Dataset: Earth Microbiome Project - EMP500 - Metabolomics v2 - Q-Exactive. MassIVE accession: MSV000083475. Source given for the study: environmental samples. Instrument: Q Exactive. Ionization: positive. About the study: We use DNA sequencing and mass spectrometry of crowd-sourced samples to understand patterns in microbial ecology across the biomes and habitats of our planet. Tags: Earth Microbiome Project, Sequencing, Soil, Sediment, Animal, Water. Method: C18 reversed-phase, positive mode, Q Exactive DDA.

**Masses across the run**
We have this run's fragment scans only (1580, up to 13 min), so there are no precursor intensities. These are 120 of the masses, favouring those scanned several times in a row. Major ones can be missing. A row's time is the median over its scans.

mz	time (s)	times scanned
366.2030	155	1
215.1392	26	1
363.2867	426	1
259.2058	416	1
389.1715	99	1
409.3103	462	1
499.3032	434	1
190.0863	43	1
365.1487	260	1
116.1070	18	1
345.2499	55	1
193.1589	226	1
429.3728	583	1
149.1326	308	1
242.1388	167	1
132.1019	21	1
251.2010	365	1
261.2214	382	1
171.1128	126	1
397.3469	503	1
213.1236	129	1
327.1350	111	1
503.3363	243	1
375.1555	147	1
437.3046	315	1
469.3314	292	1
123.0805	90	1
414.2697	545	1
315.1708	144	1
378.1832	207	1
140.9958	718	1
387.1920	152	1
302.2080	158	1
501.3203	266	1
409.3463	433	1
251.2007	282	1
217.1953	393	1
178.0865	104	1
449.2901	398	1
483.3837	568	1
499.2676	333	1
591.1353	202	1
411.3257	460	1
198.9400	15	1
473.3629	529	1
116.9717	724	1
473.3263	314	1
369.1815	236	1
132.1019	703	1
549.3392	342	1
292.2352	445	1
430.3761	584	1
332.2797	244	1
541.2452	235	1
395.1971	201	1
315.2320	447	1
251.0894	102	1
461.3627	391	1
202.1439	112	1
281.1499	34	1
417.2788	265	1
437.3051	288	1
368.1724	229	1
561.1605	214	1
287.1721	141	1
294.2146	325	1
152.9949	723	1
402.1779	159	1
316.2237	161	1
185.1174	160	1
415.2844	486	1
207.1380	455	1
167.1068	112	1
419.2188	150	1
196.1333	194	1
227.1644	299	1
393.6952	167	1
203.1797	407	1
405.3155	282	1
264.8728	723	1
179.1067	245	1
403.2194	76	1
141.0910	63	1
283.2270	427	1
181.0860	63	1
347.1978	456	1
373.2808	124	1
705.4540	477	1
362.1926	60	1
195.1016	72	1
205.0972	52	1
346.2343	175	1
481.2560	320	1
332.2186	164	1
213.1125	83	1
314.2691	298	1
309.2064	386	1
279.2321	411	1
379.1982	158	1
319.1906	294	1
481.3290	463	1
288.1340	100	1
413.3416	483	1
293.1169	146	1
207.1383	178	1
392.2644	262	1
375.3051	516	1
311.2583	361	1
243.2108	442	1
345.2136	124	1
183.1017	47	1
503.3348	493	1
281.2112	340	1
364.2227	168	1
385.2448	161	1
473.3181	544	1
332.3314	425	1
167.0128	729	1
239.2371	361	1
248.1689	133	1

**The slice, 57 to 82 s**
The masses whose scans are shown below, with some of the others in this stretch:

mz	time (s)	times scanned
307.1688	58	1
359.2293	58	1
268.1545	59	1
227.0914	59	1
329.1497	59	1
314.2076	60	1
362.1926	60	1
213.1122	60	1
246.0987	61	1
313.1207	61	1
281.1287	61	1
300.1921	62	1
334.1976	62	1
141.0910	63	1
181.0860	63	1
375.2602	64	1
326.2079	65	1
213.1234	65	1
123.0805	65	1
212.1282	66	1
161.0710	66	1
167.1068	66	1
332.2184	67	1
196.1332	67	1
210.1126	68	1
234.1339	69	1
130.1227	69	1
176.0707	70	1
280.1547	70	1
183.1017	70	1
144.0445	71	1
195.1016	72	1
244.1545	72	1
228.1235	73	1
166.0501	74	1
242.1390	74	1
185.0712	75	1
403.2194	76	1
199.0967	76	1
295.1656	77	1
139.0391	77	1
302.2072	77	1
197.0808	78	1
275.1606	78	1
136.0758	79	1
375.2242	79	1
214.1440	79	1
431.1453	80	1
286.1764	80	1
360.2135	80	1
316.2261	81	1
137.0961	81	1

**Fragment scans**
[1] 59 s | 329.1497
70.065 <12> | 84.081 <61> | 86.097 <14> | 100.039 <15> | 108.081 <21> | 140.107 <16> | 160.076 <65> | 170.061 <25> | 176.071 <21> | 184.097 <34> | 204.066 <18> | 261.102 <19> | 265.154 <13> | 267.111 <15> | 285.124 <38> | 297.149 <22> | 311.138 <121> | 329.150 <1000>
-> Ion formula C18H21N2O4+; adduct and structure open.
Assigned peaks:
70.065 C4H8N+
84.081 C5H10N+
86.097 C5H12N+
100.039 C4H6NO2+
108.081 C7H10N+
140.107 C8H14NO+
160.076 C10H10NO+
170.061 C11H8NO+
176.071 C10H10NO2+
184.097 C9H14NO3+
204.066 C11H10NO3+
261.102 C17H13N2O+
285.124 C16H17N2O3+ (C2H4O lost)
329.150 C18H21N2O4+ (precursor)

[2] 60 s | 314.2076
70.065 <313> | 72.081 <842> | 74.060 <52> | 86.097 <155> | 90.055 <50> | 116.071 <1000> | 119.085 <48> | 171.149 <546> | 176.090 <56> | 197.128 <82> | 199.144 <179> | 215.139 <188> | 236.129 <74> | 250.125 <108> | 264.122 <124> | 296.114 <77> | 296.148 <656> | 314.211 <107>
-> Likely formula C15H27N3O4 ([M+H]+, ion C15H28N3O4+).
Assigned peaks:
70.065 C4H8N+
72.081 C4H10N+
74.060 C3H8NO+
86.097 C5H12N+
90.055 C3H8NO2+
116.071 C5H10NO2+
119.085 C9H11+
171.149 C9H19N2O+
197.128 C10H17N2O2+
199.144 C10H19N2O2+
215.139 C10H19N2O3+ (C5H9NO lost)
236.129 C13H18NO3+
314.211 C15H28N3O4+ (precursor)
Chance of each structure for C15H27N3O4 [M+H]+:
44% Val-Val-Pro, CC(C)C(N)C(=O)NC(C(=O)N1CCCC1C(=O)O)C(C)C
56% something else

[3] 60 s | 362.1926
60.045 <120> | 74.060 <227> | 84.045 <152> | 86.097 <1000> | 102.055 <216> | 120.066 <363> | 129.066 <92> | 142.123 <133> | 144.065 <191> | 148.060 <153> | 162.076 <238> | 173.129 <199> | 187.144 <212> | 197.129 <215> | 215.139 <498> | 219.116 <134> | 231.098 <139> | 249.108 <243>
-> Likely formula C15H27N3O7 ([M+H]+, ion C15H28N3O7+). Class: Polypeptides.
Assigned peaks:
60.045 C2H6NO+
74.060 C3H8NO+
84.045 C4H6NO+
86.097 C5H12N+
102.055 C4H8NO2+
120.066 C4H10NO3+
129.066 C5H9N2O2+
142.123 C8H16NO+
144.065 C6H10NO3+
148.060 C5H10NO4+
162.076 C6H12NO4+
173.129 C8H17N2O2+
187.144 C9H19N2O2+
197.129 C10H17N2O2+
215.139 C10H19N2O3+
231.098 C9H15N2O5+
249.108 C9H17N2O6+
Chance of each structure for C15H27N3O7 [M+H]+:
12% Leu-Thr-Glu, CC(C)CC(N)C(=O)NC(C(=O)NC(CCC(=O)O)C(=O)O)C(C)O
9% Ile-Thr-Glu, CCC(C)C(N)C(=O)NC(C(=O)NC(CCC(=O)O)C(=O)O)C(C)O
79% something else

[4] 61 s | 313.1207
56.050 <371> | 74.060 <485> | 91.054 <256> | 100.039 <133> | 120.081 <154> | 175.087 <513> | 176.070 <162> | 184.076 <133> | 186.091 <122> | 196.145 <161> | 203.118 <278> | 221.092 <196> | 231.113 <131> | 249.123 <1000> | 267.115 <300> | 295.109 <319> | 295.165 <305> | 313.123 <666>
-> Likely formula C14H20N2O4S ([M+H]+, ion C14H21N2O4S+). Class: Carboxylic acids and derivatives.
Assigned peaks:
56.050 C3H6N+
74.060 C3H8NO+
91.054 C7H7+
100.039 C4H6NO2+
120.081 C8H10N+
175.087 C10H11N2O+
176.070 C10H10NO2+
184.076 C12H10NO+
186.091 C12H12NO+
203.118 C12H15N2O+
221.092 C11H13N2O3+ (C3H8OS lost)
231.113 C13H15N2O2+
249.123 C13H17N2O3+ (CH4OS lost)
313.123 C14H21N2O4S+ (precursor)
Chance of each structure for C14H20N2O4S [M+H]+:
22% CS(=O)CCC(N)C(=O)NC(Cc1ccccc1)C(=O)O (in silico)
78% something else

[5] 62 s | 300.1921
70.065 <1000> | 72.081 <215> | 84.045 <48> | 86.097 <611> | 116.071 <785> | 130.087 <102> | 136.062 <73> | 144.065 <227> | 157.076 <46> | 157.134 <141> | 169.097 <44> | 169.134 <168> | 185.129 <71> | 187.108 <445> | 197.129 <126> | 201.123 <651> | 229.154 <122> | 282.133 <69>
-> Likely formula C14H25N3O4 ([M+H]+, ion C14H26N3O4+).
Assigned peaks:
70.065 C4H8N+
72.081 C4H10N+
84.045 C4H6NO+
86.097 C5H12N+
116.071 C5H10NO2+
130.087 C6H12NO2+
144.065 C6H10NO3+
157.076 C10H9N2+
157.134 C8H17N2O+
169.097 C8H13N2O2+
169.134 C9H17N2O+
185.129 C9H17N2O2+
187.108 C8H15N2O3+
197.129 C10H17N2O2+
201.123 C9H17N2O3+ (C5H9NO lost)
229.154 C11H21N2O3+ (C3H5NO lost)

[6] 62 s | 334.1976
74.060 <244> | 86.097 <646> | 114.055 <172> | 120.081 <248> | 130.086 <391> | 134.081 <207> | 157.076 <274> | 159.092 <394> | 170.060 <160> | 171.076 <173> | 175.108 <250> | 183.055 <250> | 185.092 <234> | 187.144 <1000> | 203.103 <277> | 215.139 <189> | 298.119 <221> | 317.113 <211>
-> Best ion formula, uncertain: C14H28N3O6+.
Assigned peaks:
74.060 C3H8NO+
86.097 C5H12N+
114.055 C5H8NO2+
120.081 C8H10N+
130.086 C6H12NO2+
134.081 C5H12NO3+
157.076 C10H9N2+
159.092 C10H11N2+
170.060 C11H8NO+
171.076 C7H11N2O3+
175.108 C7H15N2O3+
183.055 C11H7N2O+
185.092 C8H13N2O3+
187.144 C9H19N2O2+
203.103 C8H15N2O4+
215.139 C10H19N2O3+
Chance of each structure for C14H27N3O6 [M+H]+:
14% Ile-Thr-Thr, CCC(C)C(N)C(=O)NC(C(=O)NC(C(=O)O)C(C)O)C(C)O
12% Thr-Thr-Ile, CCC(C)C(NC(=O)C(NC(=O)C(N)C(C)O)C(C)O)C(=O)O
9% Thr-Thr-Leu, CC(C)CC(NC(=O)C(NC(=O)C(N)C(C)O)C(C)O)C(=O)O
7% Thr-Ile-Thr, CCC(C)C(NC(=O)C(N)C(C)O)C(=O)NC(C(=O)O)C(C)O
58% something else

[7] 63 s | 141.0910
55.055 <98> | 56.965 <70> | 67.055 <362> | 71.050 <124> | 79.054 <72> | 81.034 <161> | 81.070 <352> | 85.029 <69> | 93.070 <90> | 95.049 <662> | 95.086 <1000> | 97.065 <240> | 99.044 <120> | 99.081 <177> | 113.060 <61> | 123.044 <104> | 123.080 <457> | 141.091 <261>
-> Likely formula C8H12O2 ([M+H]+, ion C8H13O2+).
Assigned peaks:
55.055 C4H7+ (C4H6O2 lost)
67.055 C5H7+ (C3H6O2 lost)
71.050 C4H7O+ (C4H6O lost)
79.054 C6H7+ (C2H6O2 lost)
81.034 C5H5O+ (C3H8O lost)
81.070 C6H9+ (C2H4O2 lost)
85.029 C4H5O2+ (C4H8 lost)
93.070 C7H9+ (CH4O2 lost)
95.049 C6H7O+ (C2H6O lost)
95.086 C7H11+ (CH2O2 lost)
97.065 C6H9O+ (C2H4O lost)
99.044 C5H7O2+ (C3H6 lost)
99.081 C6H11O+ (C2H2O lost)
113.060 C6H9O2+ (C2H4 lost)
123.080 C8H11O+ (H2O lost)
141.091 C8H13O2+ (precursor)

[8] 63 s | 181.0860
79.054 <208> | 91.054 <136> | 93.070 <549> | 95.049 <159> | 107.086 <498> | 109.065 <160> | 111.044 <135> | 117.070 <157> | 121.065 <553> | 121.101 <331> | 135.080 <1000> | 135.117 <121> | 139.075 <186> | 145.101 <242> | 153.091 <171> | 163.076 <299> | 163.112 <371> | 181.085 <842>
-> Ion formula C10H13O3+; adduct and structure open. Possibly formed in the source.
Assigned peaks:
79.054 C6H7+
91.054 C7H7+ (C3H6O3 lost)
93.070 C7H9+ (C3H4O3 lost)
95.049 C6H7O+ (C4H6O2 lost)
107.086 C8H11+ (C2H2O3 lost)
109.065 C7H9O+ (C3H4O2 lost)
111.044 C6H7O2+ (C4H6O lost)
117.070 C9H9+ (CH2O2 + H2O lost)
121.065 C8H9O+ (C2H4O2 lost)
135.080 C9H11O+ (CH2O2 lost)
139.075 C8H11O2+ (C2H2O lost)
153.091 C9H13O2+ (CO lost)
163.076 C10H11O2+ (H2O lost)
181.085 C10H13O3+ (precursor)

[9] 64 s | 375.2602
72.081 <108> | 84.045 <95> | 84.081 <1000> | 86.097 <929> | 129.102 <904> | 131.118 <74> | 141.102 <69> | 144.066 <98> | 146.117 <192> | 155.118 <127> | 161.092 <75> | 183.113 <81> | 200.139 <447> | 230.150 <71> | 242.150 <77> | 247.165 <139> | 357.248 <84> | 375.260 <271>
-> Likely formula C17H34N4O5 ([M+H]+, ion C17H35N4O5+). Class: Polypeptides.
Assigned peaks:
72.081 C4H10N+
84.045 C4H6NO+
84.081 C5H10N+
86.097 C5H12N+
129.102 C6H13N2O+
131.118 C6H15N2O+
141.102 C7H13N2O+
144.066 C6H10NO3+
146.117 C7H16NO2+
155.118 C8H15N2O+
161.092 C6H13N2O3+
183.113 C9H15N2O2+
200.139 C9H18N3O2+
230.150 C10H20N3O3+
242.150 C11H20N3O3+
247.165 C11H23N2O4+
375.260 C17H35N4O5+ (precursor)

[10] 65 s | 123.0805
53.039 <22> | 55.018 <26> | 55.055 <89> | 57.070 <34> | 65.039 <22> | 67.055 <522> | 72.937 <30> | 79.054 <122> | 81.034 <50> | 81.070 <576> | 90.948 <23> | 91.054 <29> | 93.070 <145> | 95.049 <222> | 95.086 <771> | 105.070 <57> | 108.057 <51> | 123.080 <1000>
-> Appears at about the same time as scan 7, and together they fit one molecule, C8H12O2, as [M+H]+ there and [M+H-H2O]+ here. The ion is then C8H11O+.
Assigned peaks:
55.055 C4H7+ (C4H4O lost)
57.070 C4H9+ (C4H2O lost)
67.055 C5H7+ (C3H4O lost)
79.054 C6H7+ (C2H4O lost)
81.034 C5H5O+ (C3H6 lost)
81.070 C6H9+ (C2H2O lost)
93.070 C7H9+ (CH2O lost)
95.049 C6H7O+ (C2H4 lost)
95.086 C7H11+ (CO lost)
105.070 C8H9+ (H2O lost)
123.080 C8H11O+ (precursor)

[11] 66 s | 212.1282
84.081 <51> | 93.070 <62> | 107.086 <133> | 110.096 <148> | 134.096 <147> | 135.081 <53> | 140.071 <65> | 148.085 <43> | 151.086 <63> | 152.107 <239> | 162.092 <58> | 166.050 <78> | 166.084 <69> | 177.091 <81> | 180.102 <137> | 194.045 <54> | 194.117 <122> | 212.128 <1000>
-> Ion formula C11H18NO3+; adduct and structure open.
Assigned peaks:
84.081 C5H10N+
93.070 C7H9+
107.086 C8H11+
110.096 C7H12N+
134.096 C9H12N+ (C2H6O3 lost)
135.081 C9H11O+ (C2H7NO2 lost)
140.071 C7H10NO2+ (C4H8O lost)
152.107 C9H14NO+ (C2H4O2 lost)
162.092 C10H12NO+
177.091 C11H13O2+ (H2O + NH3 lost)
180.102 C10H14NO2+ (CH4O lost)
194.117 C11H16NO2+ (H2O lost)
212.128 C11H18NO3+ (precursor)

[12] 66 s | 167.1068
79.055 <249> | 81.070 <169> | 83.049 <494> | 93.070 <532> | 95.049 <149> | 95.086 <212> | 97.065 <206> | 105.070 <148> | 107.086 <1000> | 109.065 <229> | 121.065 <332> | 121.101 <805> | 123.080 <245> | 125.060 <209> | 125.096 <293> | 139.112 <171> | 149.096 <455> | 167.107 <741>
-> Ion formula C10H15O2+; adduct and structure open.
Assigned peaks:
79.055 C6H7+ (C4H8O2 lost)
81.070 C6H9+ (C4H6O2 lost)
83.049 C5H7O+ (C5H8O lost)
93.070 C7H9+ (C3H6O2 lost)
95.049 C6H7O+ (C4H8O lost)
95.086 C7H11+ (C3H4O2 lost)
97.065 C6H9O+ (C4H6O lost)
105.070 C8H9+ (C2H6O2 lost)
107.086 C8H11+ (C2H4O2 lost)
109.065 C7H9O+ (C3H6O lost)
121.065 C8H9O+ (C2H6O lost)
123.080 C8H11O+ (C2H4O lost)
125.060 C7H9O2+ (C3H6 lost)
125.096 C8H13O+ (C2H2O lost)
139.112 C9H15O+ (CO lost)
149.096 C10H13O+ (H2O lost)
167.107 C10H15O2+ (precursor)

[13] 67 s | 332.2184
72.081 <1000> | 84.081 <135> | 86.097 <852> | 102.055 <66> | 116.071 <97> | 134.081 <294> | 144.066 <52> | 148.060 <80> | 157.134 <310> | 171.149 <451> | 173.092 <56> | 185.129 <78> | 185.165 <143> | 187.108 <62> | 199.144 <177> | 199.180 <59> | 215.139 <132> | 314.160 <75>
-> Likely formula C15H29N3O5 ([M+H]+, ion C15H30N3O5+).
Assigned peaks:
72.081 C4H10N+
84.081 C5H10N+
86.097 C5H12N+
102.055 C4H8NO2+
116.071 C5H10NO2+
134.081 C5H12NO3+
144.066 C6H10NO3+
148.060 C5H10NO4+
157.134 C8H17N2O+
171.149 C9H19N2O+
173.092 C7H13N2O3+
185.129 C9H17N2O2+
185.165 C10H21N2O+
187.108 C8H15N2O3+
199.144 C10H19N2O2+
199.180 C11H23N2O+
215.139 C10H19N2O3+

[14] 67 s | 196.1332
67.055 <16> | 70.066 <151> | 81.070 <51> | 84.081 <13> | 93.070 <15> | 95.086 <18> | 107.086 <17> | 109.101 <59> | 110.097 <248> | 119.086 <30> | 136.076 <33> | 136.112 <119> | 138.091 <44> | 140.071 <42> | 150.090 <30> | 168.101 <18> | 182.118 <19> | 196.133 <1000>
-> Ion formula C11H18NO2+; adduct and structure open.
Assigned peaks:
67.055 C5H7+
70.066 C4H8N+
81.070 C6H9+
84.081 C5H10N+
93.070 C7H9+
95.086 C7H11+
107.086 C8H11+ (C3H7NO2 lost)
109.101 C8H13+ (C3H5NO2 lost)
110.097 C7H12N+ (C4H6O2 lost)
119.086 C9H11+ (C2H7NO2 lost)
136.076 C8H10NO+ (C3H8O lost)
136.112 C9H14N+ (C2H4O2 lost)
138.091 C8H12NO+ (C3H6O lost)
140.071 C7H10NO2+ (C4H8 lost)
168.101 C9H14NO2+ (C2H4 lost)
182.118 C10H16NO2+ (CH2 lost)
196.133 C11H18NO2+ (precursor)

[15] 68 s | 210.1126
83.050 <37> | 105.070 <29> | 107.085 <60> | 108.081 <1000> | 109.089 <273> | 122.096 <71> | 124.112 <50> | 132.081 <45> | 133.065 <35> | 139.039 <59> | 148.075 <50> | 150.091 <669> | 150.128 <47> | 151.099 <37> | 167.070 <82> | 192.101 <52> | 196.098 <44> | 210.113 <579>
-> Ion formula C11H16NO3+; adduct and structure open.
Assigned peaks:
107.085 C8H11+
108.081 C7H10N+
122.096 C8H12N+ (C3H4O3 lost)
124.112 C8H14N+ (C3H2O3 lost)
132.081 C9H10N+ (C2H6O3 lost)
139.039 C7H7O3+ (C4H9N lost)
148.075 C9H10NO+ (C2H6O2 lost)
150.091 C9H12NO+ (C2H4O2 lost)
167.070 C9H11O3+ (C2H5N lost)
192.101 C11H14NO2+ (H2O lost)
196.098 C10H14NO3+ (CH2 lost)
210.113 C11H16NO3+ (precursor)

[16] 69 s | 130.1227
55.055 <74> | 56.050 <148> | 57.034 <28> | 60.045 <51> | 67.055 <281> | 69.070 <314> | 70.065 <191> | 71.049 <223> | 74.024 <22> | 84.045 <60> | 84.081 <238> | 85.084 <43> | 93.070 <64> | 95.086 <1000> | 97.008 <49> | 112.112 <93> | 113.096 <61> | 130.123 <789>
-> Ion formula C7H16NO+; adduct and structure open.
Assigned peaks:
55.055 C4H7+ (C3H9NO lost)
56.050 C3H6N+ (C4H10O lost)
60.045 C2H6NO+ (C5H10 lost)
67.055 C5H7+
69.070 C5H9+ (C2H7NO lost)
70.065 C4H8N+ (C3H8O lost)
71.049 C4H7O+ (C3H9N lost)
84.081 C5H10N+ (C2H6O lost)
95.086 C7H11+ (H2O + NH3 lost)
112.112 C7H14N+ (H2O lost)
113.096 C7H13O+ (NH3 lost)
130.123 C7H16NO+ (precursor)

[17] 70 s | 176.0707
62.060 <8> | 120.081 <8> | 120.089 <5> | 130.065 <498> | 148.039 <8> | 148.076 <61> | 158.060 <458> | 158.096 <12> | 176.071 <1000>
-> Likely formula C10H9NO2 ([M+H]+, ion C10H10NO2+).
Assigned peaks:
130.065 C9H8N+ (CH2O2 lost)
148.076 C9H10NO+ (CO lost)
158.060 C10H8NO+ (H2O lost)
176.071 C10H10NO2+ (precursor)

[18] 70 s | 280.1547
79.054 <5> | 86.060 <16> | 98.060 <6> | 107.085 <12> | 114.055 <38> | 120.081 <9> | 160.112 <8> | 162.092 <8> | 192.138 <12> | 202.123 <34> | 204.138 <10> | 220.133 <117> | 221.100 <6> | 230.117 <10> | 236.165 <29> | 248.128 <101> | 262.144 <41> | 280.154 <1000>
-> Ion formula C15H22NO4+; adduct and structure open.
Assigned peaks:
79.054 C6H7+
86.060 C4H8NO+
98.060 C5H8NO+
107.085 C8H11+
114.055 C5H8NO2+
120.081 C8H10N+
160.112 C11H14N+
162.092 C10H12NO+
192.138 C12H18NO+ (C3H4O3 lost)
202.123 C13H16NO+ (C2H6O3 lost)
204.138 C13H18NO+ (C2H4O3 lost)
220.133 C13H18NO2+ (C2H4O2 lost)
230.117 C14H16NO2+
236.165 C14H22NO2+ (CO2 lost)
248.128 C14H18NO3+ (CH4O lost)
262.144 C15H20NO3+ (H2O lost)
280.154 C15H22NO4+ (precursor)

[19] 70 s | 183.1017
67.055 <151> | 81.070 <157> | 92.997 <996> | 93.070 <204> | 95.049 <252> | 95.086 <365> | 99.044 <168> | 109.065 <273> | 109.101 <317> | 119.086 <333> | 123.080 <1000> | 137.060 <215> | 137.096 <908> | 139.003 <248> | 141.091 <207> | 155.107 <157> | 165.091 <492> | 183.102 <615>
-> Ion formula C10H15O3+; adduct and structure open.
Assigned peaks:
67.055 C5H7+
81.070 C6H9+
93.070 C7H9+ (C3H6O3 lost)
95.049 C6H7O+ (C4H8O2 lost)
95.086 C7H11+ (C3H4O3 lost)
99.044 C5H7O2+ (C5H8O lost)
109.065 C7H9O+ (C3H6O2 lost)
109.101 C8H13+ (C2H2O3 lost)
119.086 C9H11+ (CH2O2 + H2O lost)
123.080 C8H11O+ (C2H4O2 lost)
137.060 C8H9O2+ (C2H6O lost)
137.096 C9H13O+ (CH2O2 lost)
141.091 C8H13O2+ (C2H2O lost)
155.107 C9H15O2+ (CO lost)
165.091 C10H13O2+ (H2O lost)
183.102 C10H15O3+ (precursor)

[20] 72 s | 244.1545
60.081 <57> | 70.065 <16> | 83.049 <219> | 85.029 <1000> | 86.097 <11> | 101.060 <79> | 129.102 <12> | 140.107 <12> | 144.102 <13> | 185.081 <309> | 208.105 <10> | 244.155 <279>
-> Lipid CAR 5:1 (C12H22NO4, [M]+), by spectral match. The chain is known only by its carbons and double bonds. Belongs to acylcarnitine.
Assigned peaks:
60.081 C3H10N+
83.049 C5H7O+
85.029 C4H5O2+
101.060 C5H9O2+
144.102 C7H14NO2+
185.081 C9H13O4+ (C3H9N lost)
244.155 C12H22NO4+ (precursor)

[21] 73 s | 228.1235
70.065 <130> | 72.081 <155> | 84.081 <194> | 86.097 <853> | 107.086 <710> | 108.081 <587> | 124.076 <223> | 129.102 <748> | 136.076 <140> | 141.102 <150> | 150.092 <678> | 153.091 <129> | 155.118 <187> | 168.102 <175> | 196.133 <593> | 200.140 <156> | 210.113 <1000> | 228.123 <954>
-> Ion formula C11H18NO4+; adduct and structure open.
Assigned peaks:
70.065 C4H8N+
72.081 C4H10N+
84.081 C5H10N+
86.097 C5H12N+
107.086 C8H11+
108.081 C7H10N+
124.076 C7H10NO+
136.076 C8H10NO+ (C3H8O3 lost)
150.092 C9H12NO+ (C2H6O3 lost)
153.091 C9H13O2+ (C2H5NO2 lost)
168.102 C9H14NO2+ (C2H4O2 lost)
210.113 C11H16NO3+ (H2O lost)
228.123 C11H18NO4+ (precursor)

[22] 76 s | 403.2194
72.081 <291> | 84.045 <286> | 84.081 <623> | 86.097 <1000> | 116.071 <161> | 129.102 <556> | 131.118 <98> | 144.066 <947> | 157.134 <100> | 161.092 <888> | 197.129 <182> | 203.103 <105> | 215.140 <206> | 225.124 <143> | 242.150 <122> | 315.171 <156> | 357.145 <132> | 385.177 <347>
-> Likely formula C17H30N4O7 ([M+H]+, ion C17H31N4O7+).
Assigned peaks:
72.081 C4H10N+
84.045 C4H6NO+
84.081 C5H10N+
86.097 C5H12N+
116.071 C5H10NO2+
129.102 C6H13N2O+
131.118 C6H15N2O+
144.066 C6H10NO3+
157.134 C8H17N2O+
161.092 C6H13N2O3+
197.129 C10H17N2O2+
203.103 C8H15N2O4+
215.140 C10H19N2O3+
225.124 C11H17N2O3+
242.150 C11H20N3O3+

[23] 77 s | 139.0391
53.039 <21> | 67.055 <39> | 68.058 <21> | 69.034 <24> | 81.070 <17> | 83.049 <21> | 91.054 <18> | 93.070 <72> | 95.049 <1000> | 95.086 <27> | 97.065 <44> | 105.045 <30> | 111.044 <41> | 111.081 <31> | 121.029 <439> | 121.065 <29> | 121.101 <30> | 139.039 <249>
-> Likely formula C7H6O3 ([M+H]+, ion C7H7O3+). Class: Benzene and substituted derivatives.
Assigned peaks:
95.049 C6H7O+ (CO2 lost)
111.044 C6H7O2+ (CO lost)
121.029 C7H5O2+ (H2O lost)
139.039 C7H7O3+ (precursor)
Chance of each structure for C7H6O3 [M+H]+:
39% 4-Hydroxybenzoic acid, O=C(O)c1ccc(O)cc1
12% 3-hydroxybenzoic acid, O=C(O)c1cccc(O)c1
3% Salicylic acid, O=C(O)c1ccccc1O
46% something else

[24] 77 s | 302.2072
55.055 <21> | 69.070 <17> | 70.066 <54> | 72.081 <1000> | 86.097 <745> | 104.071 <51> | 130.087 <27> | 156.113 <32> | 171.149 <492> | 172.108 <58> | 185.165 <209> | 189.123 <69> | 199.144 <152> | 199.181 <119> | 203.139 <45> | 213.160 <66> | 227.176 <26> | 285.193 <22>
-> Likely formula C14H27N3O4 ([M+H]+, ion C14H28N3O4+). Class: Polypeptides.
Assigned peaks:
70.066 C4H8N+
72.081 C4H10N+
86.097 C5H12N+
104.071 C4H10NO2+
171.149 C9H19N2O+
172.108 C7H14N3O2+
185.165 C10H21N2O+
189.123 C8H17N2O3+
199.144 C10H19N2O2+
199.181 C11H23N2O+
203.139 C9H19N2O3+ (C5H9NO lost)
213.160 C11H21N2O2+ (C3H7NO2 lost)

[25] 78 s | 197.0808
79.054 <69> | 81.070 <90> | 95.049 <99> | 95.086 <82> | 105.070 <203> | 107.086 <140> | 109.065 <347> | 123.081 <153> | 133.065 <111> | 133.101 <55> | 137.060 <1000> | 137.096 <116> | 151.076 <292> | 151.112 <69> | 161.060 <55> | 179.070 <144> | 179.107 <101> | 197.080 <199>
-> Likely formula C10H12O4 ([M+H]+, ion C10H13O4+).
Assigned peaks:
79.054 C6H7+
81.070 C6H9+
95.049 C6H7O+
95.086 C7H11+
105.070 C8H9+ (C2H4O4 lost)
107.086 C8H11+ (C2H2O4 lost)
109.065 C7H9O+ (C3H4O3 lost)
123.081 C8H11O+ (C2H2O3 lost)
133.065 C9H9O+ (CH2O2 + H2O lost)
137.060 C8H9O2+ (C2H4O2 lost)
151.076 C9H11O2+ (CH2O2 lost)
161.060 C10H9O2+ (2 H2O lost)
179.070 C10H11O3+ (H2O lost)
197.080 C10H13O4+ (precursor)

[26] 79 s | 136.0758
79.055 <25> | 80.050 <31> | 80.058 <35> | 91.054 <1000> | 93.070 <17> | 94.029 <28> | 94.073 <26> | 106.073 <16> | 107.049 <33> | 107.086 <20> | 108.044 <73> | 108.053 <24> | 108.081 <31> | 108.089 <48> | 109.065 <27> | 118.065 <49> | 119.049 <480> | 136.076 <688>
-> Ion formula C8H10NO+; adduct and structure open. Possibly formed in the source.
Assigned peaks:
91.054 C7H7+ (CH3NO lost)
108.044 C6H6NO+ (C2H4 lost)
118.065 C8H8N+ (H2O lost)
119.049 C8H7O+ (NH3 lost)
136.076 C8H10NO+ (precursor)

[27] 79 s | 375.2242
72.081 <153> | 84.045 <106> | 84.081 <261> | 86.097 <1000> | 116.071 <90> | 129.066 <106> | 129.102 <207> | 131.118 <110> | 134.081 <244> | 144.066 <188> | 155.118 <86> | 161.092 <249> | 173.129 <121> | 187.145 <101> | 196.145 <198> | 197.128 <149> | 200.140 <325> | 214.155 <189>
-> Likely formula C16H30N4O6 ([M+H]+, ion C16H31N4O6+).
Assigned peaks:
72.081 C4H10N+
84.045 C4H6NO+
84.081 C5H10N+
86.097 C5H12N+
116.071 C5H10NO2+
129.066 C5H9N2O2+
129.102 C6H13N2O+
131.118 C6H15N2O+
134.081 C5H12NO3+
144.066 C6H10NO3+
155.118 C8H15N2O+
161.092 C6H13N2O3+
173.129 C8H17N2O2+
187.145 C9H19N2O2+
196.145 C10H18N3O+
197.128 C10H17N2O2+
200.140 C9H18N3O2+
214.155 C10H20N3O2+

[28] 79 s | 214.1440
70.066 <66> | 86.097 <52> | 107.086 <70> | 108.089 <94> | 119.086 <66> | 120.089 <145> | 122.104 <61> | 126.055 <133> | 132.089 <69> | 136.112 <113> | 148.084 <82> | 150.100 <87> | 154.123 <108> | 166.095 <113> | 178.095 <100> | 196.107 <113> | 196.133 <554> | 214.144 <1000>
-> Ion formula C11H20NO3+; adduct and structure open.
Assigned peaks:
70.066 C4H8N+
86.097 C5H12N+
107.086 C8H11+
119.086 C9H11+
126.055 C6H8NO2+ (C5H12O lost)
136.112 C9H14N+ (C2H6O3 lost)
154.123 C9H16NO+ (C2H4O2 lost)
196.133 C11H18NO2+ (H2O lost)
214.144 C11H20NO3+ (precursor)

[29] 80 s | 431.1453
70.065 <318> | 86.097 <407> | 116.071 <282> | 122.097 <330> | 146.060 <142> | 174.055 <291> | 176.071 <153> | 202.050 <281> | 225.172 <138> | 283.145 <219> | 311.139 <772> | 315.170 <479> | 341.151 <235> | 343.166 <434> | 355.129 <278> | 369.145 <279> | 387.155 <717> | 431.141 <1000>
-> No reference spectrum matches. Tentative formulas, best first: C21H23N2O8+ 0.81. Top candidate: [M+H]+ of C21H22N2O8. Under C21H23N2O8+: fragment formulas: 387.155 C20H23N2O6+, 369.145 C20H21N2O5+, 355.129 C19H19N2O5+, 343.166 C19H23N2O4+, 341.151 C19H21N2O4+, 315.170 C18H23N2O3+, 311.139 C18H19N2O3+, 283.145 C17H19N2O2+, 202.050 C11H8NO3+, 176.071 C10H10NO2+, 174.055 C10H8NO2+, 146.060 C9H8NO+, 122.097 C8H12N+, 116.071 C5H10NO2+, 86.097 C5H12N+, 70.065 C4H8N+. Neutral losses: CO2 to 387.155.

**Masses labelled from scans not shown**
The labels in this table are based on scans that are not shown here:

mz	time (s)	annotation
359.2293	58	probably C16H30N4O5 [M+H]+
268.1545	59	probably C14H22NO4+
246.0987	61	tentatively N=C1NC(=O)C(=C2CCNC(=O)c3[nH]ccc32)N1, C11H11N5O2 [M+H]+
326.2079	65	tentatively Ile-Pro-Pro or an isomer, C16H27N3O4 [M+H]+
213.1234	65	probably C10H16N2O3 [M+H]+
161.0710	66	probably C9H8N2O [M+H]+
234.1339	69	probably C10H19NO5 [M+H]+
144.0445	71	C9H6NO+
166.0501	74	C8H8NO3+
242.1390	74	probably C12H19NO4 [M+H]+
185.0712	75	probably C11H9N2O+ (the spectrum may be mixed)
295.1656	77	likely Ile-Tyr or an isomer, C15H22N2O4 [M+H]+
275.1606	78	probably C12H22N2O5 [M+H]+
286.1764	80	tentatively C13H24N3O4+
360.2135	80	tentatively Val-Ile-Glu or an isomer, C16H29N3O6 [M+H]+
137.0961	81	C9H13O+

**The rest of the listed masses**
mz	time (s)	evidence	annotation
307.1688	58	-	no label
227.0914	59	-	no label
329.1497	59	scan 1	C18H21N2O4+
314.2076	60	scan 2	probably C15H27N3O4 [M+H]+
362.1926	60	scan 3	probably C15H27N3O7 [M+H]+
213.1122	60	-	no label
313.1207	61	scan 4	probably C14H20N2O4S [M+H]+
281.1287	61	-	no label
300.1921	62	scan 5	probably C14H25N3O4 [M+H]+
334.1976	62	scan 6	tentatively C14H28N3O6+
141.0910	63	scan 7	probably C8H12O2 [M+H]+
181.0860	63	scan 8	C10H13O3+
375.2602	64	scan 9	probably C17H34N4O5 [M+H]+
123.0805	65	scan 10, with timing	probably [M+H-H2O]+ of the molecule that gives 141.0910 (C8H12O2)
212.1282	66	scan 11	C11H18NO3+
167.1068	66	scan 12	C10H15O2+
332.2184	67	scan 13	probably C15H29N3O5 [M+H]+
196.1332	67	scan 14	C11H18NO2+
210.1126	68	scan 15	C11H16NO3+
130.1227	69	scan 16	C7H16NO+
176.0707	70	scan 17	probably C10H9NO2 [M+H]+
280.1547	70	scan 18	C15H22NO4+
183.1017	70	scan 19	C10H15O3+
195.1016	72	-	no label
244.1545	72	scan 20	putatively CAR 5:1, C12H22NO4 [M]+
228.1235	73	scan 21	C11H18NO4+
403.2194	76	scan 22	probably C17H30N4O7 [M+H]+
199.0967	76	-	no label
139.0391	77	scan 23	probably C7H6O3 [M+H]+
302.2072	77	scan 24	probably C14H27N3O4 [M+H]+
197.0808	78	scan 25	probably C10H12O4 [M+H]+
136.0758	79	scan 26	C8H10NO+
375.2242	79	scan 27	probably C16H30N4O6 [M+H]+
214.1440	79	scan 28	C11H20NO3+
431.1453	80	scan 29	no label
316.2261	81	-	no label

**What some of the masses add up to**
- At 63 s, 2 masses probably come from one molecule, C8H12O2: 141.0910 [M+H]+ and 123.0805 [M+H-H2O]+.